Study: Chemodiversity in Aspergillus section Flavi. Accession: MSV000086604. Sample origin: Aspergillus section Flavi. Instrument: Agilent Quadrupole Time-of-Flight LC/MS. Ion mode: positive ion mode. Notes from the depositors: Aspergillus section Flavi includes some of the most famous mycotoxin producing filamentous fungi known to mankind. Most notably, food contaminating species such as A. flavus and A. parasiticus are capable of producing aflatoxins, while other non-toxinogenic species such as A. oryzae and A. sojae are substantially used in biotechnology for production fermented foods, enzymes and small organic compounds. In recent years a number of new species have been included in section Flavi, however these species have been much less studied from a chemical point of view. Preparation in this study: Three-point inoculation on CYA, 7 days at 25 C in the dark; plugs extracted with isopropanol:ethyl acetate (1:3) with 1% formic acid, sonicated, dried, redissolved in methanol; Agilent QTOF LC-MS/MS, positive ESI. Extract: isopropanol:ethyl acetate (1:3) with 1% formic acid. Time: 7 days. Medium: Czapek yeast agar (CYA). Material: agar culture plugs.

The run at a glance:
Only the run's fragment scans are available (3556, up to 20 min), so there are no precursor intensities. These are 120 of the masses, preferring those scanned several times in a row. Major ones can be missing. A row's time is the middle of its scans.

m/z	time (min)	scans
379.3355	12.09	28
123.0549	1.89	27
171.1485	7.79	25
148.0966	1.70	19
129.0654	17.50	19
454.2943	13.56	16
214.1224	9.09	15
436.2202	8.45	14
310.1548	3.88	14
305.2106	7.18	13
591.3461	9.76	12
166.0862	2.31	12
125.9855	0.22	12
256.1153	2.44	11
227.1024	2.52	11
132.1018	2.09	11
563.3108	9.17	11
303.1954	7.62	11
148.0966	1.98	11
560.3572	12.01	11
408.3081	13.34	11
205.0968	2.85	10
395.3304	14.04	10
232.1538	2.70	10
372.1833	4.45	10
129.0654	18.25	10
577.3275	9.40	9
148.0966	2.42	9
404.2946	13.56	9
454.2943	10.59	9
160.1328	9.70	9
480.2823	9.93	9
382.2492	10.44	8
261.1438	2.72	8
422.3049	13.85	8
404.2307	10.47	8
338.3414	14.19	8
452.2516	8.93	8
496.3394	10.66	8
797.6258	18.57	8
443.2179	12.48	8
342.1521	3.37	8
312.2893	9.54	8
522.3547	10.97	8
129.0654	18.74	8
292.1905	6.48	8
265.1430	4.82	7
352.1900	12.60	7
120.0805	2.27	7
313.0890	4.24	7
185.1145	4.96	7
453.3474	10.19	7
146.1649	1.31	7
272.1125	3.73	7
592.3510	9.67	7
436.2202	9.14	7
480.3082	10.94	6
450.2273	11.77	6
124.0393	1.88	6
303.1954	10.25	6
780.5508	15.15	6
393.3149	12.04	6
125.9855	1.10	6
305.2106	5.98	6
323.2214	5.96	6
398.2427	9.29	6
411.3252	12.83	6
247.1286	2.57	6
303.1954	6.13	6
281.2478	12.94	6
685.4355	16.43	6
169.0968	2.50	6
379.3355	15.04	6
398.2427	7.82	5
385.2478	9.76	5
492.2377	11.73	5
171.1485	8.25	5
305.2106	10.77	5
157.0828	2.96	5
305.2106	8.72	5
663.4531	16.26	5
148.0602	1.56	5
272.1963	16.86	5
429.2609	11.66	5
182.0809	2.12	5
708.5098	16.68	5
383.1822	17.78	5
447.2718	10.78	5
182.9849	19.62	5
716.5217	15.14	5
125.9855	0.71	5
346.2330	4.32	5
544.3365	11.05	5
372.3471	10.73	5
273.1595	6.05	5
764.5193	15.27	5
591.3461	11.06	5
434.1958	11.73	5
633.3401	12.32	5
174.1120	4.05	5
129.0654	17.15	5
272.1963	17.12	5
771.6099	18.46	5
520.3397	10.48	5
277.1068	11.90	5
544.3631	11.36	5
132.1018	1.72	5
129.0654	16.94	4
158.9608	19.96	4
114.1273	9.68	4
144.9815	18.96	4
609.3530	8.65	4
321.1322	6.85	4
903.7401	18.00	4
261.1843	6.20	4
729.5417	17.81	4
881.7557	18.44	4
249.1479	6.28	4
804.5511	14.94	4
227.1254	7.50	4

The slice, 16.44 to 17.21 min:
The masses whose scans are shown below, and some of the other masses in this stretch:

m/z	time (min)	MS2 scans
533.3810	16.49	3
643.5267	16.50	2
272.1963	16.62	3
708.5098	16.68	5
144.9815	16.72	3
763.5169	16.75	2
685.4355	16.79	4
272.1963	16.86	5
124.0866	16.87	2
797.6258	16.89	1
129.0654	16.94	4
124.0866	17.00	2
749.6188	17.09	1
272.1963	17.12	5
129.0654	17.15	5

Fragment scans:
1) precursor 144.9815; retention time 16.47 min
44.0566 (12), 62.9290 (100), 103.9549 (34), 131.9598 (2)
Composition C2H7ClO3P+; not identified further. A better scan would help confirm this. Much of the strong signal is not assigned to this ion.

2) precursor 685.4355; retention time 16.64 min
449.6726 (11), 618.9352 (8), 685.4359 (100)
Best ion formula, uncertain: C42H63NaO4P+. This ion alone may not settle the call.

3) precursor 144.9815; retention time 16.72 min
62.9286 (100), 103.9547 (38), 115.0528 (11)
Likely inorganic or metal-containing ion. Confidence 0.80.

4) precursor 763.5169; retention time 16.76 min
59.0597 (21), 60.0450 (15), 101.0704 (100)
By mass alone: 101.0704 C4H9N2O+, 59.0597 C2H7N2+. No formula scored well. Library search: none.

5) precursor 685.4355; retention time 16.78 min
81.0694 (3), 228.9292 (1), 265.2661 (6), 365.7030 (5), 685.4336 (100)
Composition C42H63NaO4P+; not identified further. This ion alone may not settle the call.

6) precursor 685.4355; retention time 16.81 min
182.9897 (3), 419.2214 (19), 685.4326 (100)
Composition C42H63NaO4P+; not identified further. This ion alone may not settle the call.

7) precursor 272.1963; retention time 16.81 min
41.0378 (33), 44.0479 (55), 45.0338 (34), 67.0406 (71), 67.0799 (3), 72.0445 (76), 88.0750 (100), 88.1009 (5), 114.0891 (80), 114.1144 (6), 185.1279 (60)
Best ion formula, uncertain: C13H26N3O3+. Confidence 0.65. Class: Carboxylic acids and derivatives.
Annotated peaks: m/z 41.0378 C3H5+; m/z 45.0338 C2H5O+; m/z 72.0445 C3H6NO+; m/z 88.0750 C4H10NO+ loss of C9H16N2O2; m/z 185.1279 C9H17N2O2+ loss of C4H9NO

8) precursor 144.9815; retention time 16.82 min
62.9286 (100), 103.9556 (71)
Composition C2H7ClO3P+; not identified further. A better scan would help confirm this. Much of the strong signal is not assigned to this ion.

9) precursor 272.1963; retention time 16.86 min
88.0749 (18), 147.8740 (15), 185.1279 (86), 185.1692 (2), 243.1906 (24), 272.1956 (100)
Best ion formula, uncertain: C13H26N3O3+. A better scan would help confirm this. Confidence 0.69.
Annotated peaks: m/z 88.0749 C4H10NO+ loss of C9H16N2O2; m/z 185.1279 C9H17N2O2+ loss of C4H9NO; m/z 272.1956 C13H26N3O3+ (precursor)

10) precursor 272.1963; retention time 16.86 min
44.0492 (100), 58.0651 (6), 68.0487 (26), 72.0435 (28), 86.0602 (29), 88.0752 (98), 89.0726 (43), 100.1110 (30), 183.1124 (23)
Best ion formula, uncertain: C13H26N3O3+. A better scan would help confirm this. Confidence 0.69.
Annotated peaks: m/z 44.0492 C2H6N+; m/z 58.0651 C3H8N+; m/z 68.0487 C4H6N+; m/z 72.0435 C3H6NO+; m/z 86.0602 C4H8NO+ loss of C9H18N2O2; m/z 88.0752 C4H10NO+ loss of C9H16N2O2; m/z 100.1110 C6H14N+ loss of C7H12N2O3; m/z 183.1124 C9H15N2O2+ loss of C4H11NO

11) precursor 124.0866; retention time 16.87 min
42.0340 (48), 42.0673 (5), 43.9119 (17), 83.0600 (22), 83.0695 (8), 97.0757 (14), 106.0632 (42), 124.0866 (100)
Composition C6H10N3+; not identified further. Confidence 1.00.
Annotated peaks: m/z 42.0340 C2H4N+ loss of C4H6N2; m/z 83.0600 C4H7N2+ loss of C2H3N; m/z 97.0757 C5H9N2+ loss of HCN; m/z 124.0866 C6H10N3+ (precursor)

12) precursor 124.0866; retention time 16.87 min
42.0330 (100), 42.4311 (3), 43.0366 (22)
C6H10N3+; most likely C6H9N3 as [M+H]+. No structure assigned. Confidence 0.77.
Structure candidates for C6H9N3 [M+H]+, most likely first: benzene-1,3,5-triamine, Nc1cc(N)cc(N)c1 (33%); 3,3'-Iminobispropanenitrile, N#CCCNCCC#N (6%); benzene-1,2,4-triamine, Nc1ccc(N)c(N)c1 (5%); 2-amino-4,6-dimethylpyrimidine, Cc1cc(C)nc(N)n1 (3%); something else (53%)
Annotated peaks: m/z 42.0330 C2H4N+ loss of C4H6N2

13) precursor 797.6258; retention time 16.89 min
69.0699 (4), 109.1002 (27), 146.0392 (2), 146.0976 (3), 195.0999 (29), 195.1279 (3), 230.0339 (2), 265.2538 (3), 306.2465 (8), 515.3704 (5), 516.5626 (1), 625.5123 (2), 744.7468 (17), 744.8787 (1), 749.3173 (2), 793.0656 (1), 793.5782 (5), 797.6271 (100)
Composition C48H86NaO7+; not identified further. A better scan would help confirm this.

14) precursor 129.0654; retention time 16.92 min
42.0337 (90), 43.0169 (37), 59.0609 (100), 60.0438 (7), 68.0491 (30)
Composition C5H9N2O2+; not identified further. Confidence 1.00.
Annotated peaks: m/z 42.0337 C2H4N+ loss of C3H5NO2; m/z 43.0169 C2H3O+ loss of C3H6N2O; m/z 59.0609 C2H7N2+ loss of C3H2O2; m/z 60.0438 C2H6NO+ loss of C3H3NO; m/z 68.0491 C4H6N+ loss of CH3NO2

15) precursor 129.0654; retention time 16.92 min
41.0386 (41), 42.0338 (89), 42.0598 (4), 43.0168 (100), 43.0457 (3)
Best ion formula, uncertain: C5H9N2O2+. Confidence 0.51.
Structure candidates, most likely first: CC(=O)NCC(N)C(=O)O as [M+H-H2O]+ (9%); N-(2-oxoazetidin-3-yl)acetamide, CC(=O)NC1CNC1=O as [M+H]+ (4%); something else (87%)
Annotated peaks: m/z 41.0386 C3H5+ loss of C2H4N2O2; m/z 42.0338 C2H4N+ loss of C3H5NO2; m/z 43.0168 C2H3O+ loss of C3H6N2O

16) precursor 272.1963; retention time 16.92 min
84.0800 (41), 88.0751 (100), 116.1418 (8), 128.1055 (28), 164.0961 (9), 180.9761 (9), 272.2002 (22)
Best ion formula, uncertain: C13H26N3O3+. A better scan would help confirm this. Confidence 0.69.
Annotated peaks: m/z 84.0800 C5H10N+ loss of C8H16N2O3; m/z 88.0751 C4H10NO+ loss of C9H16N2O2

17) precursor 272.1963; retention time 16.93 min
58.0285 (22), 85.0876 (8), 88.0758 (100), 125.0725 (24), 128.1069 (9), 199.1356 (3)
Best ion formula, uncertain: C13H26N3O3+. A better scan would help confirm this. Confidence 0.68.
Annotated peaks: m/z 58.0285 C2H4NO+; m/z 88.0758 C4H10NO+ loss of C9H16N2O2; m/z 128.1069 C7H14NO+ loss of C6H12N2O2

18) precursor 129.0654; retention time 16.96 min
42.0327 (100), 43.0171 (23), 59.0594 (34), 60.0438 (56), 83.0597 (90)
Composition C5H9N2O2+; not identified further. Confidence 1.00.
Annotated peaks: m/z 43.0171 C2H3O+ loss of C3H6N2O; m/z 59.0594 C2H7N2+ loss of C3H2O2; m/z 60.0438 C2H6NO+ loss of C3H3NO; m/z 83.0597 C4H7N2+ loss of CH2O2

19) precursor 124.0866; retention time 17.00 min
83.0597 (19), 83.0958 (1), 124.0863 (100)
Composition C6H10N3+; not identified further. Confidence 0.98. Class: Organonitrogen compounds. A better scan would help confirm this.
Annotated peaks: m/z 83.0597 C4H7N2+ loss of C2H3N; m/z 124.0863 C6H10N3+ (precursor)

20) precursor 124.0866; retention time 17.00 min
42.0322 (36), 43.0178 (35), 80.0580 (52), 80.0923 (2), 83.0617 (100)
Best ion formula, uncertain: C6H10N3+.

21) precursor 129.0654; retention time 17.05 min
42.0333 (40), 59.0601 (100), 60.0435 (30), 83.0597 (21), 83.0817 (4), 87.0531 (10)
Composition C5H9N2O2+; not identified further. Confidence 1.00.
Annotated peaks: m/z 42.0333 C2H4N+ loss of C3H5NO2; m/z 59.0601 C2H7N2+ loss of C3H2O2; m/z 60.0435 C2H6NO+ loss of C3H3NO; m/z 83.0597 C4H7N2+ loss of CH2O2

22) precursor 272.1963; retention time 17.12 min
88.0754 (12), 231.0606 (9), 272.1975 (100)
C13H26N3O3+; most likely C13H25N3O3 as [M+H]+. No structure assigned. A better scan would help confirm this. Confidence 0.73.
Annotated peaks: m/z 88.0754 C4H10NO+ loss of C9H16N2O2; m/z 272.1975 C13H26N3O3+ (precursor)

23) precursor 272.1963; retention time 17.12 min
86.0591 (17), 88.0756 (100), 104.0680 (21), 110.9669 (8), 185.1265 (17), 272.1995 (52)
By mass alone: 88.0756 C4H10NO+. Ranked ion formulas (unconfirmed): C13H26N3O3+, score 0.09. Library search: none.

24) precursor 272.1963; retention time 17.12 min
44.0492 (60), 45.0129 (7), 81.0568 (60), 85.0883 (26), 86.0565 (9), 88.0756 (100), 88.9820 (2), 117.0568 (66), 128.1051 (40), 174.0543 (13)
C13H26N3O3+; most likely C13H25N3O3 as [M+H]+. No structure assigned. A better scan would help confirm this. Confidence 0.73.
Annotated peaks: m/z 44.0492 C2H6N+; m/z 88.0756 C4H10NO+ loss of C9H16N2O2; m/z 117.0568 C8H7N+•

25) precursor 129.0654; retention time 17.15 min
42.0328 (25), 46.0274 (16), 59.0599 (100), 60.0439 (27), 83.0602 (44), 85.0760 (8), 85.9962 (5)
Composition C5H9N2O2+; not identified further. Confidence 1.00.
Annotated peaks: m/z 42.0328 C2H4N+ loss of C3H5NO2; m/z 59.0599 C2H7N2+ loss of C3H2O2; m/z 60.0439 C2H6NO+ loss of C3H3NO; m/z 83.0602 C4H7N2+ loss of CH2O2; m/z 85.0760 C4H9N2+ loss of CO2

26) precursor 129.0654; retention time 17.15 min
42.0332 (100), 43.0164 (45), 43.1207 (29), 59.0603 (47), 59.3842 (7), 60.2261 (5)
Best ion formula, uncertain: C5H9N2O2+. Confidence 0.51.
Structure candidates, most likely first: CC(=O)NCC(N)C(=O)O as [M+H-H2O]+ (9%); N-(2-oxoazetidin-3-yl)acetamide, CC(=O)NC1CNC1=O as [M+H]+ (4%); something else (87%)
Annotated peaks: m/z 42.0332 C2H4N+ loss of C3H5NO2; m/z 59.0603 C2H7N2+ loss of C3H2O2

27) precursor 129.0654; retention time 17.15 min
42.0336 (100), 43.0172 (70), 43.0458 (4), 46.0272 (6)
Best ion formula, uncertain: C5H9N2O2+. Confidence 0.73.
Annotated peaks: m/z 42.0336 C2H4N+ loss of C3H5NO2; m/z 43.0172 C2H3O+ loss of C3H6N2O

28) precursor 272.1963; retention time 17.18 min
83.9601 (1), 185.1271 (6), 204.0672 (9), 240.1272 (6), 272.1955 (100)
Best ion formula, uncertain: C13H26N3O3+. A better scan would help confirm this.

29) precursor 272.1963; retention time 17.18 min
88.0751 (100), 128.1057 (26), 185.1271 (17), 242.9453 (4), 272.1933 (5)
C13H26N3O3+; most likely C13H25N3O3 as [M+H]+. No structure assigned. A better scan would help confirm this. Confidence 0.73.
Annotated peaks: m/z 88.0751 C4H10NO+ loss of C9H16N2O2; m/z 128.1057 C7H14NO+ loss of C6H12N2O2; m/z 185.1271 C9H17N2O2+ loss of C4H9NO; m/z 272.1933 C13H26N3O3+ (precursor)

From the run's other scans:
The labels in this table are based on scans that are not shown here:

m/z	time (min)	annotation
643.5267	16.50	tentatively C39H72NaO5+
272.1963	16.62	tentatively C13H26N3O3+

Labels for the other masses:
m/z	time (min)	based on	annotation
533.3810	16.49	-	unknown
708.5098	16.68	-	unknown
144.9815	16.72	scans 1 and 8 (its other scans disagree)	probably C2H7ClO3P+ (the spectrum may be mixed)
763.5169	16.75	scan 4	unknown
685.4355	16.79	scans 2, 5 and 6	tentatively C42H63NaO4P+
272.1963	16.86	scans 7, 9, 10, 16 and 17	tentatively C13H26N3O3+
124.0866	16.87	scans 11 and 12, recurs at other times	probably C6H9N3 [M+H]+ (perhaps background, or a peak's tail)
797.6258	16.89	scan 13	probably C48H86NaO7+
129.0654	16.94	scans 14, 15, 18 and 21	C5H9N2O2+
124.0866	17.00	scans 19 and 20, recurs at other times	probably C6H10N3+ (perhaps background, or a peak's tail)
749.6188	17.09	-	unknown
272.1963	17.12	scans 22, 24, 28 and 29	probably C13H25N3O3 [M+H]+
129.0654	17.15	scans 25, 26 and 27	C5H9N2O2+